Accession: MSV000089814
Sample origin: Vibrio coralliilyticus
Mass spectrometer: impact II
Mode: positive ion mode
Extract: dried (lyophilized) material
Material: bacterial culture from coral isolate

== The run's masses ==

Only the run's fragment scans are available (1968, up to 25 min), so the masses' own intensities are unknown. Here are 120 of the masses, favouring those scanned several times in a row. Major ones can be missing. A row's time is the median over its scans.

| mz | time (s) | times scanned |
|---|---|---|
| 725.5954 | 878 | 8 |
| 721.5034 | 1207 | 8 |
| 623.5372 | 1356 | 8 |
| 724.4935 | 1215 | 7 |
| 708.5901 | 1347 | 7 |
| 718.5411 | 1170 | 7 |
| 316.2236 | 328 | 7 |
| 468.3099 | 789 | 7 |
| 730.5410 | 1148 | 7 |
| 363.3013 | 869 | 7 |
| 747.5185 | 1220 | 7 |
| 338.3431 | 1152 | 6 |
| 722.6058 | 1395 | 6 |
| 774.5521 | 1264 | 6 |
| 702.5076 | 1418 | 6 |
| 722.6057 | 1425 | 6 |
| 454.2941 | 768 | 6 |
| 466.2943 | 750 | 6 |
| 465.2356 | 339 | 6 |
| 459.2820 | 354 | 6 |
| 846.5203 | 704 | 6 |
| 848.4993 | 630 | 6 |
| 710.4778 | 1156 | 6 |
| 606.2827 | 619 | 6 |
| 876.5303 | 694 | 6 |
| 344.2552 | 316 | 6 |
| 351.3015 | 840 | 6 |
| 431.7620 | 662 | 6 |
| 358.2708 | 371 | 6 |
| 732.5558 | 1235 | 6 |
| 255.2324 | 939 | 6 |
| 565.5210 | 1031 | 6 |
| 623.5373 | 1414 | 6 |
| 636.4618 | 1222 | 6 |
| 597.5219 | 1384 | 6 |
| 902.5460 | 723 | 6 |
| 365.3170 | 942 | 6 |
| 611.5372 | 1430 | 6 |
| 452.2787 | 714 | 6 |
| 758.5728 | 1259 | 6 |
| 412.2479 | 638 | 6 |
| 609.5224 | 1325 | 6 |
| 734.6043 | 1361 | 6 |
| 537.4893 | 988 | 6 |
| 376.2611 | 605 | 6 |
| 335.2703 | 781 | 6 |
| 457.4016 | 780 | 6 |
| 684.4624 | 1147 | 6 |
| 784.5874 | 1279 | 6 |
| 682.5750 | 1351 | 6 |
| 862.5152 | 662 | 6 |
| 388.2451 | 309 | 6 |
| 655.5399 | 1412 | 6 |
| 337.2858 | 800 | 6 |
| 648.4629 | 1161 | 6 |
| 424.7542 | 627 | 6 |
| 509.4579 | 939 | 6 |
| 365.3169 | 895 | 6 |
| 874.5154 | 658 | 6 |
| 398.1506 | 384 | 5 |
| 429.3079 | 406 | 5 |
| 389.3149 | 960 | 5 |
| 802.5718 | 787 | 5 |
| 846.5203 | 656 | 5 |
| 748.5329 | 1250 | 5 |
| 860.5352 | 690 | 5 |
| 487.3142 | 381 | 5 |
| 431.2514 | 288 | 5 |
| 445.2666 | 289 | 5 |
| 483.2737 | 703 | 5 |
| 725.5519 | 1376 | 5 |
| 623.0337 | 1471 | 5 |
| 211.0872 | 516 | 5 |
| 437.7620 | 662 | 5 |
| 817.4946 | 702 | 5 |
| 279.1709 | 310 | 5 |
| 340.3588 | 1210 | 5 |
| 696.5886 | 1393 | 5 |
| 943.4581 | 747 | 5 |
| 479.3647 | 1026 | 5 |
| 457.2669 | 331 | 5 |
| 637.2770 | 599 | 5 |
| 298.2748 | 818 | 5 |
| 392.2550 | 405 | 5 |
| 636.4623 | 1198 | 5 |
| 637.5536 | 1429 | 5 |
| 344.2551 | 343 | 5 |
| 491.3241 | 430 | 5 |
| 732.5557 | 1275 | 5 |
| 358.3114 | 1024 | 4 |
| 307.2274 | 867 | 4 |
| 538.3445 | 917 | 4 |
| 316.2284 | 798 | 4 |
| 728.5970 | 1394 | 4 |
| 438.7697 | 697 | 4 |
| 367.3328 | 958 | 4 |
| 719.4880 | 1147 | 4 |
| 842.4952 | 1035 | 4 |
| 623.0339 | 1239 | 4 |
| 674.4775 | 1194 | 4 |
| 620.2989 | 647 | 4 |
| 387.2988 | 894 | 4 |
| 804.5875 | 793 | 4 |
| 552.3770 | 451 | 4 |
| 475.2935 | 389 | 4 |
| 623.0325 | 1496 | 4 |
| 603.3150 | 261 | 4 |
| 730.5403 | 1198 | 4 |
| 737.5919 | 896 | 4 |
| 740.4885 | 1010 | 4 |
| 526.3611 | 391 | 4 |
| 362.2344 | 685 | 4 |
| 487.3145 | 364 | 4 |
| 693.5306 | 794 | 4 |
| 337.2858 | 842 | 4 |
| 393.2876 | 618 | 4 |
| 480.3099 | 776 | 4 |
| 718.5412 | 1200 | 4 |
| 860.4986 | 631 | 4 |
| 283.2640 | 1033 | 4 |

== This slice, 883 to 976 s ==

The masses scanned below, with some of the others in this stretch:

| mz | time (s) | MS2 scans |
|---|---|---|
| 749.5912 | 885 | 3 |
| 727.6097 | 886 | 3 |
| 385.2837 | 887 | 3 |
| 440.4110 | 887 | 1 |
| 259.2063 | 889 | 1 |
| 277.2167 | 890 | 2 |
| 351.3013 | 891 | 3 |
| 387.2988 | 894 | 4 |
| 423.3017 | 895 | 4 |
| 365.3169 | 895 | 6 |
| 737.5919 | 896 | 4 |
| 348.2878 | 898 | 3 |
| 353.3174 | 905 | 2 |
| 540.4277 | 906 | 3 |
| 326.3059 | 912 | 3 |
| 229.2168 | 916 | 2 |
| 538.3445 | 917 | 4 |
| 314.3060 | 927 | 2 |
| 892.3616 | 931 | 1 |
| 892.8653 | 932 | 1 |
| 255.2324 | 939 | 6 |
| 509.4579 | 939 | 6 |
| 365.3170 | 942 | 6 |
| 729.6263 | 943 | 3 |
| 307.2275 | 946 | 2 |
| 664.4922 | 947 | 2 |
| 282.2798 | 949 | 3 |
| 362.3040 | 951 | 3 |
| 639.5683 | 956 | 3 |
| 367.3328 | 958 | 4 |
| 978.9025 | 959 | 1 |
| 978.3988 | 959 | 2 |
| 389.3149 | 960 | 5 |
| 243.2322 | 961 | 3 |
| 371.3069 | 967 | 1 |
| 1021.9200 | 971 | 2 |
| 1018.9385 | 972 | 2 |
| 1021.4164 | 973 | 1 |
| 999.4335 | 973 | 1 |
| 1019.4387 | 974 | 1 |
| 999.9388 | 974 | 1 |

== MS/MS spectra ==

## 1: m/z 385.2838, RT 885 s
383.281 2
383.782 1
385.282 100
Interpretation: Composition C22H38N2NaO2+; not identified further. This ion alone may not settle the call.

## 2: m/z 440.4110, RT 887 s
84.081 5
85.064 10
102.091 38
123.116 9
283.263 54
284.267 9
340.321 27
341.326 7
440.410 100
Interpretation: Likely formula C27H53NO3 ([M+H]+, ion C27H54NO3+). Class: Fatty Acyls.
Annotated peaks: m/z 84.081 C5H10N+; m/z 85.064 C5H9O+; m/z 102.091 C5H12NO+; m/z 123.116 C9H15+; m/z 283.263 C18H35O2+; m/z 340.321 C21H42NO2+; m/z 440.410 C27H54NO3+ (precursor)
Structure candidates for C27H53NO3 [M+H]+, most likely first: 0.21 CCCCCCCCCCCCCCCC(=O)OCCN1C(C)(C)CC(O)CC1(C)C (in silico); 0.79 other

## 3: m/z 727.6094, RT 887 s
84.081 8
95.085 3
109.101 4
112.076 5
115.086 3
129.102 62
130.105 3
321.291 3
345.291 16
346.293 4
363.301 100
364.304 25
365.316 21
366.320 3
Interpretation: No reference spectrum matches. No confident formula. By mass alone: 129.102 C6H13N2O+, 112.076 C6H10NO+, 84.081 C5H10N+.

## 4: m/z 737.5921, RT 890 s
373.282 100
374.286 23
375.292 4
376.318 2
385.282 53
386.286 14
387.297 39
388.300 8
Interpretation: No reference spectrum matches. Tentative formulas, best first: C39H81N2O10+, score 0.13.

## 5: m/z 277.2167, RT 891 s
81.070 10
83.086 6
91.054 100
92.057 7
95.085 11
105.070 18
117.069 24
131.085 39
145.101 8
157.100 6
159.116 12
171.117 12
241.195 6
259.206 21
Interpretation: Composition C18H29O2+; not identified further.
Annotated peaks: m/z 81.070 C6H9+; m/z 83.086 C6H11+; m/z 91.054 C7H7+; m/z 95.085 C7H11+; m/z 105.070 C8H9+; m/z 117.069 C9H9+; m/z 131.085 C10H11+; m/z 145.101 C11H13+; m/z 159.116 C12H15+; m/z 241.195 C18H25+ loss of 2 H2O; m/z 259.206 C18H27O+ loss of H2O

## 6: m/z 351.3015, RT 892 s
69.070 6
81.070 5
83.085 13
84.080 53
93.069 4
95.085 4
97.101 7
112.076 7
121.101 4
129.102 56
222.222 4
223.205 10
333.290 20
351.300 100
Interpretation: Likely formula C21H38N2O2 ([M+H]+, ion C21H39N2O2+). Class: Carboxylic acids and derivatives.
Annotated peaks: m/z 69.070 C5H9+; m/z 81.070 C6H9+; m/z 83.085 C6H11+; m/z 84.080 C5H10N+; m/z 93.069 C7H9+; m/z 95.085 C7H11+; m/z 97.101 C7H13+; m/z 112.076 C6H10NO+; m/z 121.101 C9H13+; m/z 129.102 C6H13N2O+; m/z 222.222 C15H28N+; m/z 223.205 C15H27O+; m/z 333.290 C21H37N2O+ loss of H2O; m/z 351.300 C21H39N2O2+ (precursor)
Structure candidates for C21H38N2O2 [M+H]+, most likely first: 0.20 CCCCCCCCCCCCC=CC(=O)NC1CCCCNC1=O (in silico); 0.80 other

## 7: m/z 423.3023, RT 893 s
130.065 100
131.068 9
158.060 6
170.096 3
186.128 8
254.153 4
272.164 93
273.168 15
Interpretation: Tentative composition C27H39N2O2+.
Annotated peaks: m/z 130.065 C9H8N+; m/z 158.060 C10H8NO+; m/z 186.128 C13H16N+; m/z 254.153 C17H20NO+; m/z 272.164 C17H22NO2+

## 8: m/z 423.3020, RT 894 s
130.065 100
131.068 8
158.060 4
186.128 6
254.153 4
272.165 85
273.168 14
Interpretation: Tentative composition C27H39N2O2+.
Annotated peaks: m/z 130.065 C9H8N+; m/z 158.060 C10H8NO+; m/z 186.128 C13H16N+; m/z 272.165 C17H22NO2+

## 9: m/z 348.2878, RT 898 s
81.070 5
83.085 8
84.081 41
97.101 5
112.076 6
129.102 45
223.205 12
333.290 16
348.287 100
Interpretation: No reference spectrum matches. No confident formula. By mass alone: 129.102 C6H13N2O+, 112.076 C6H10NO+, 97.101 C7H13+, 84.081 C5H10N+, 83.085 C6H11+, 81.070 C6H9+.

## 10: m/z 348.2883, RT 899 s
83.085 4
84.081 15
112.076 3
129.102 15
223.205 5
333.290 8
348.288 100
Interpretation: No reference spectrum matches. No confident formula. By mass alone: 112.076 C6H10NO+, 84.081 C5H10N+, 83.085 C6H11+.

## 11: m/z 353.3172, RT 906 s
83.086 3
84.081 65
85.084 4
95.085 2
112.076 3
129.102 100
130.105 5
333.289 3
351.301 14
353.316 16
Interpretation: Composition C21H41N2O2+; not identified further. Class: Carboxylic acids and derivatives.
Annotated peaks: m/z 84.081 C5H10N+; m/z 129.102 C6H13N2O+; m/z 353.316 C21H41N2O2+ (precursor)
Structure candidates, most likely first: 0.12 CCCCCCCCCCCCCCC(=O)NC1CCCCNC1=O as [M+H]+ (in silico); 0.05 6-amino-2-(pentadecanoylamino)hexanoic acid, CCCCCCCCCCCCCCC(=O)NC(CCCCN)C(=O)O as [M+H-H2O]+ (in silico); 0.83 other

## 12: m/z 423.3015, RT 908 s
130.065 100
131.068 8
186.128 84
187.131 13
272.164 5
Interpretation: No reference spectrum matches. Tentative formulas, best first: C27H39N2O2+, score 0.70. The first would be C27H38N2O2 as [M+H]+. If C27H39N2O2+: assigned ions: 272.164 C17H22NO2+, 186.128 C13H16N+, 130.065 C9H8N+.

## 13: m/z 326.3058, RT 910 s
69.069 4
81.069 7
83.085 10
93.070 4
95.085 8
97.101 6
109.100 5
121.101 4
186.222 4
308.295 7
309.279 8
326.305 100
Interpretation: Tentatively the lipid NAE 18:1 (C20H39NO2, [M+H]+).
Annotated peaks: m/z 69.069 C5H9+; m/z 81.069 C6H9+; m/z 83.085 C6H11+; m/z 93.070 C7H9+; m/z 95.085 C7H11+; m/z 97.101 C7H13+; m/z 109.100 C8H13+; m/z 121.101 C9H13+; m/z 308.295 C20H38NO+ loss of H2O; m/z 309.279 C20H37O2+ loss of NH3; m/z 326.305 C20H40NO2+ (precursor)

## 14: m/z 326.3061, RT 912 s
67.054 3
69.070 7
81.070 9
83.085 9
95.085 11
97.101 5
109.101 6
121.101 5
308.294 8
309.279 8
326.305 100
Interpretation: Tentatively the lipid NAE 18:1 (C20H39NO2, [M+H]+).
Annotated peaks: m/z 67.054 C5H7+; m/z 69.070 C5H9+; m/z 81.070 C6H9+; m/z 83.085 C6H11+; m/z 95.085 C7H11+; m/z 97.101 C7H13+; m/z 109.101 C8H13+; m/z 121.101 C9H13+; m/z 308.294 C20H38NO+ loss of H2O; m/z 309.279 C20H37O2+ loss of NH3; m/z 326.305 C20H40NO2+ (precursor)

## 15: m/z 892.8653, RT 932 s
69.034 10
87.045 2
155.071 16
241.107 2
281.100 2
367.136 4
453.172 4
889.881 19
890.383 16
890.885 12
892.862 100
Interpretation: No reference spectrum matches. No confident formula. By mass alone: 155.071 C8H11O3+, 87.045 C4H7O2+, 69.034 C4H5O+.

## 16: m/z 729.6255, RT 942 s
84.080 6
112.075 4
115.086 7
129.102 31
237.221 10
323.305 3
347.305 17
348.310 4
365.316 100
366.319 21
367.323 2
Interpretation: The ion at 365.316 would be the monomer if this is a proton-bound dimer. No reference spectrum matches. No confident formula. By mass alone: 115.086 C5H11N2O+, 84.080 C5H10N+.

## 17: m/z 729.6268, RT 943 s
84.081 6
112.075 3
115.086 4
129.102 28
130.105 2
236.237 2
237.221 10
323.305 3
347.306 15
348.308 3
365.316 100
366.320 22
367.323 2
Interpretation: Likely formula C22H40N2O2 ([2M+H]+, ion C44H81N4O4+). Class: Carboxylic acids and derivatives. This ion alone may not settle the call.
Annotated peaks: m/z 84.081 C5H10N+; m/z 115.086 C5H11N2O+; m/z 129.102 C6H13N2O+; m/z 237.221 C16H29O+; m/z 347.306 C22H39N2O+; m/z 365.316 C22H41N2O2+

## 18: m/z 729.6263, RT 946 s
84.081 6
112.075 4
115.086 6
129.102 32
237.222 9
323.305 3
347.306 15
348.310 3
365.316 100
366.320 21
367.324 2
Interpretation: Likely formula C22H40N2O2 ([2M+H]+, ion C44H81N4O4+). This ion alone may not settle the call.
Annotated peaks: m/z 84.081 C5H10N+; m/z 115.086 C5H11N2O+; m/z 129.102 C6H13N2O+; m/z 237.222 C16H29O+; m/z 347.306 C22H39N2O+; m/z 365.316 C22H41N2O2+

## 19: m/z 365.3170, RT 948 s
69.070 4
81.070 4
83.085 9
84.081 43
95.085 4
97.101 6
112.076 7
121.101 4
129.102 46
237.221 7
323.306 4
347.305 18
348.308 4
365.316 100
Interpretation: Comes out with scan 17, and the two masses fit one molecule, C22H40N2O2, as [2M+H]+ there and [M+H]+ here. That would make the ion C22H41N2O2+.
Annotated peaks: m/z 69.070 C5H9+; m/z 81.070 C6H9+; m/z 83.085 C6H11+; m/z 84.081 C5H10N+; m/z 95.085 C7H11+; m/z 97.101 C7H13+; m/z 112.076 C6H10NO+; m/z 121.101 C9H13+; m/z 129.102 C6H13N2O+; m/z 237.221 C16H29O+; m/z 323.306 C20H39N2O+ loss of C2H2O; m/z 347.305 C22H39N2O+ loss of H2O; m/z 365.316 C22H41N2O2+ (precursor)

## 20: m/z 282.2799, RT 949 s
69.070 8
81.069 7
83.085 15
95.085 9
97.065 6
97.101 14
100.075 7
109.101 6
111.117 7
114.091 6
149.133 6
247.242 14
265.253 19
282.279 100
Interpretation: Tentatively the lipid FA 18:1 amide (C18H35NO, [M+H]+).
Annotated peaks: m/z 69.070 C5H9+; m/z 81.069 C6H9+; m/z 83.085 C6H11+; m/z 95.085 C7H11+; m/z 97.065 C6H9O+; m/z 97.101 C7H13+; m/z 100.075 C5H10NO+; m/z 109.101 C8H13+; m/z 111.117 C8H15+; m/z 114.091 C6H12NO+; m/z 149.133 C11H17+; m/z 247.242 C18H31+ loss of H2O + NH3; m/z 265.253 C18H33O+ loss of NH3; m/z 282.279 C18H36NO+ (precursor)

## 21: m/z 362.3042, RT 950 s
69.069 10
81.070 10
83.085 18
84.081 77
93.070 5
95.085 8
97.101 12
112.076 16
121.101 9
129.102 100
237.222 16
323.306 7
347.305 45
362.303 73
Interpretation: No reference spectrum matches. No confident formula. By mass alone: 121.101 C9H13+, 112.076 C6H10NO+, 97.101 C7H13+, 95.085 C7H11+, 93.070 C7H9+, 84.081 C5H10N+, 83.085 C6H11+, 81.070 C6H9+, 69.069 C5H9+.

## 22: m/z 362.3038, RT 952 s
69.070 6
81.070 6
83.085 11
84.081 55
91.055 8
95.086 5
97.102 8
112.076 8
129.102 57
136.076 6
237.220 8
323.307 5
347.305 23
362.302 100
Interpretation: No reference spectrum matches. No confident formula. By mass alone: 136.076 C8H10NO+, 129.102 C6H13N2O+, 112.076 C6H10NO+, 95.086 C7H11+, 91.055 C7H7+, 84.081 C5H10N+, 83.085 C6H11+, 81.070 C6H9+, 69.070 C5H9+.

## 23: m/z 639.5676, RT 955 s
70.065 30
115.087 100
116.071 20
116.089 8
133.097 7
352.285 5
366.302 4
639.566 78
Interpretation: Likely formula C38H74N2O5 ([M+H]+, ion C38H75N2O5+). Class: Carboxylic acids and derivatives.
Annotated peaks: m/z 70.065 C4H8N+; m/z 115.087 C5H11N2O+; m/z 116.071 C5H10NO2+; m/z 133.097 C5H13N2O2+; m/z 352.285 C21H38NO3+; m/z 639.566 C38H75N2O5+ (precursor)
Structure candidates for C38H74N2O5 [M+H]+, most likely first: 0.08 CCCCCCCCCCCCCCCCC(=O)OC(CCCCCCCCCCCCC)CC(=O)NC(CCCN)C(=O)O (in silico); 0.03 CCCCCCCCCCCCCCCCC(=O)OC(CCCCCCCC)CCCCCCC(=O)NC(CCCN)C(=O)O; 0.03 CC(C)CCCCCCCCCCCCCC(=O)OC(CCCCCCCCCCC(C)C)CC(=O)NC(CCCN)C(=O)O (in silico); 0.86 other

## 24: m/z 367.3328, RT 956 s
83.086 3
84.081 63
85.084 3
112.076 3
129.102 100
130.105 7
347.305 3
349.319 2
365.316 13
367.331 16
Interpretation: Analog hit: Lys-C16:0 | CCCCCCCCCCCCCCCC(=O)NC(CCCCN)C(=O)O | [M+H]+ | delta -18.0106 | -H2O. That gives C22H43N2O2+. The scaffold is a hypothesis.
Annotated peaks: m/z 83.086 C6H11+; m/z 84.081 C5H10N+; m/z 112.076 C6H10NO+; m/z 129.102 C6H13N2O+; m/z 367.331 C22H43N2O2+ (precursor)

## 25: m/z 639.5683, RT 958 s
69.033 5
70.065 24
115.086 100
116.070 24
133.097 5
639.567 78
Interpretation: Likely formula C38H74N2O5 ([M+H]+, ion C38H75N2O5+). Class: Carboxylic acids and derivatives.
Annotated peaks: m/z 69.033 C4H5O+; m/z 70.065 C4H8N+; m/z 115.086 C5H11N2O+; m/z 116.070 C5H10NO2+; m/z 133.097 C5H13N2O2+; m/z 639.567 C38H75N2O5+ (precursor)
Structure candidates for C38H74N2O5 [M+H]+, most likely first: 0.08 CCCCCCCCCCCCCCCCC(=O)OC(CCCCCCCCCCCCC)CC(=O)NC(CCCN)C(=O)O (in silico); 0.03 CCCCCCCCCCCCCCCCC(=O)OC(CCCCCCCC)CCCCCCC(=O)NC(CCCN)C(=O)O; 0.03 CC(C)CCCCCCCCCCCCCC(=O)OC(CCCCCCCCCCC(C)C)CC(=O)NC(CCCN)C(=O)O (in silico); 0.86 other

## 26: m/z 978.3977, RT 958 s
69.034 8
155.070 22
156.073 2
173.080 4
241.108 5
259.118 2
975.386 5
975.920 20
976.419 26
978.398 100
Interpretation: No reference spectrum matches. No confident formula. By mass alone: 155.070 C8H11O3+, 69.034 C4H5O+.

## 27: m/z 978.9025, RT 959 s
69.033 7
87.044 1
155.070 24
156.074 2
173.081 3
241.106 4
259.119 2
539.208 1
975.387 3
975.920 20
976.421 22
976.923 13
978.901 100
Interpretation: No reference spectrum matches. No confident formula. By mass alone: 155.070 C8H11O3+, 87.044 C4H7O2+, 69.033 C4H5O+.

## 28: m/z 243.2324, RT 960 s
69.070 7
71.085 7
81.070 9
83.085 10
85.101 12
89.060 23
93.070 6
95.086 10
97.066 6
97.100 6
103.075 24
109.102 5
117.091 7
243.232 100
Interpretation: Tentatively the lipid FA 15:0 (C15H30O2, [M+H]+).
Annotated peaks: m/z 69.070 C5H9+; m/z 71.085 C5H11+; m/z 81.070 C6H9+; m/z 83.085 C6H11+; m/z 85.101 C6H13+; m/z 93.070 C7H9+; m/z 95.086 C7H11+; m/z 97.066 C6H9O+; m/z 97.100 C7H13+; m/z 103.075 C5H11O2+; m/z 109.102 C8H13+; m/z 117.091 C6H13O2+; m/z 243.232 C15H31O2+ (precursor)

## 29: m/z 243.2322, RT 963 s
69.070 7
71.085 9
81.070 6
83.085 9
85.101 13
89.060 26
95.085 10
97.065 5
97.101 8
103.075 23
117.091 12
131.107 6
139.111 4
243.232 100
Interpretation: Tentatively the lipid FA 15:0 (C15H30O2, [M+H]+).
Annotated peaks: m/z 69.070 C5H9+; m/z 71.085 C5H11+; m/z 81.070 C6H9+; m/z 83.085 C6H11+; m/z 85.101 C6H13+; m/z 95.085 C7H11+; m/z 97.065 C6H9O+; m/z 97.101 C7H13+; m/z 103.075 C5H11O2+; m/z 117.091 C6H13O2+; m/z 131.107 C7H15O2+; m/z 243.232 C15H31O2+ (precursor)

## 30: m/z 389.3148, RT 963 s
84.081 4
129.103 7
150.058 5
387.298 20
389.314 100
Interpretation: Composition C22H42N2NaO2+; not identified further. This ion alone may not settle the call.

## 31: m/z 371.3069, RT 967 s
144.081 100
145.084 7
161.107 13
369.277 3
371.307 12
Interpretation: [M+H]+ of C24H38N2O; probably tryptamine-C14:0, CCCCCCCCCCCCCC(=O)NCCc1c[nH]c2ccccc12 or a near isomer.
Annotated peaks: m/z 144.081 C10H10N+; m/z 161.107 C10H13N2+; m/z 371.307 C24H39N2O+ (precursor)
Structure candidates for C24H38N2O [M+H]+, most likely first: 0.47 tryptamine-C14:0, CCCCCCCCCCCCCC(=O)NCCc1c[nH]c2ccccc12; 0.53 other

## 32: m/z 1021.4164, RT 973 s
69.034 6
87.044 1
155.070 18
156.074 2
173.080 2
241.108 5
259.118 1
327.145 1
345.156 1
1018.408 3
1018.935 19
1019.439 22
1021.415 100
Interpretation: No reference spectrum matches. No confident formula. By mass alone: 155.070 C8H11O3+, 69.034 C4H5O+.

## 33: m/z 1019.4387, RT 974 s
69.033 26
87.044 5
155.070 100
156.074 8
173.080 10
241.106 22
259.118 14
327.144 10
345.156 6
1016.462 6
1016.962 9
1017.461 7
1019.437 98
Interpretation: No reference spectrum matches. No confident formula. By mass alone: 87.044 C4H7O2+, 69.033 C4H5O+.

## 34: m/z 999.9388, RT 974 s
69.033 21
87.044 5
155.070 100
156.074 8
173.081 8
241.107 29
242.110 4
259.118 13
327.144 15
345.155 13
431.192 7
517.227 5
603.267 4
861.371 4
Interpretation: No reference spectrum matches. No confident formula. By mass alone: 155.070 C8H11O3+, 69.033 C4H5O+.

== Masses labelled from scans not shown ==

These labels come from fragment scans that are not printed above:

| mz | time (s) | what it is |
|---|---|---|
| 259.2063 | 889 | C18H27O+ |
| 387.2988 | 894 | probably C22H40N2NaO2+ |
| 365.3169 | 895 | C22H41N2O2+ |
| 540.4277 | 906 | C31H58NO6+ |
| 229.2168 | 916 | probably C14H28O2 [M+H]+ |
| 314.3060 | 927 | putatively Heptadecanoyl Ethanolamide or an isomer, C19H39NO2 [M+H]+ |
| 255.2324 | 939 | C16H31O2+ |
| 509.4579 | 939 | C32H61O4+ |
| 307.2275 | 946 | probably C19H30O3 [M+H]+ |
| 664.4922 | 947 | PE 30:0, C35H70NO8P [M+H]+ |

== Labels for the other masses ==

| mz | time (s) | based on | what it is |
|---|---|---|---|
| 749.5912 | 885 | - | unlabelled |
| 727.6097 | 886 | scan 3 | unlabelled |
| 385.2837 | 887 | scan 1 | probably C22H38N2NaO2+ |
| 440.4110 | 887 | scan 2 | probably C27H53NO3 [M+H]+ |
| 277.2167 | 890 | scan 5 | C18H29O2+ |
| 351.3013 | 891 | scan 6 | probably C21H38N2O2 [M+H]+ |
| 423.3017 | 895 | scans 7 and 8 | tentatively C27H39N2O2+ |
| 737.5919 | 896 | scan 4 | unlabelled |
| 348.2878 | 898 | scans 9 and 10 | unlabelled |
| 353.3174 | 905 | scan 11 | C21H41N2O2+ |
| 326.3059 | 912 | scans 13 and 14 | tentatively NAE 18:1, C20H39NO2 [M+H]+ |
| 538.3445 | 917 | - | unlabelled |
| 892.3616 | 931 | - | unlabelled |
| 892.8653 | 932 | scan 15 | unlabelled |
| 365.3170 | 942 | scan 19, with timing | probably [M+H]+ of the molecule that gives 729.6263 (C22H40N2O2) |
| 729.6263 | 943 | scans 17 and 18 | probably C22H40N2O2 [2M+H]+ |
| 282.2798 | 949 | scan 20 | tentatively FA 18:1 amide, C18H35NO [M+H]+, usually a lab contaminant |
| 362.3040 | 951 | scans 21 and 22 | unlabelled |
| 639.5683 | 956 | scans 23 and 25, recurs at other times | probably C38H74N2O5 [M+H]+ (perhaps background, or a peak's tail) |
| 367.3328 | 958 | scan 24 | C22H43N2O2+ |
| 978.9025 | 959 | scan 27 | unlabelled |
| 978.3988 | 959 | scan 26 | unlabelled |
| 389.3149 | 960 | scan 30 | probably C22H42N2NaO2+ |
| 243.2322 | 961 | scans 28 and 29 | tentatively FA 15:0, C15H30O2 [M+H]+ |
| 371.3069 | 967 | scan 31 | likely tryptamine-C14:0 or an isomer, C24H38N2O [M+H]+ |
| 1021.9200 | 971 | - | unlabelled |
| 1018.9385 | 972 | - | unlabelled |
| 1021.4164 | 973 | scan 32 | unlabelled |
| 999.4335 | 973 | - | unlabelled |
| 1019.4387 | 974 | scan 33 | unlabelled |
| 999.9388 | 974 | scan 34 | unlabelled |

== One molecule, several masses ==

- At 943 s, 2 masses probably come from one molecule, C22H40N2O2: 729.6263 [2M+H]+ and 365.3170 [M+H]+.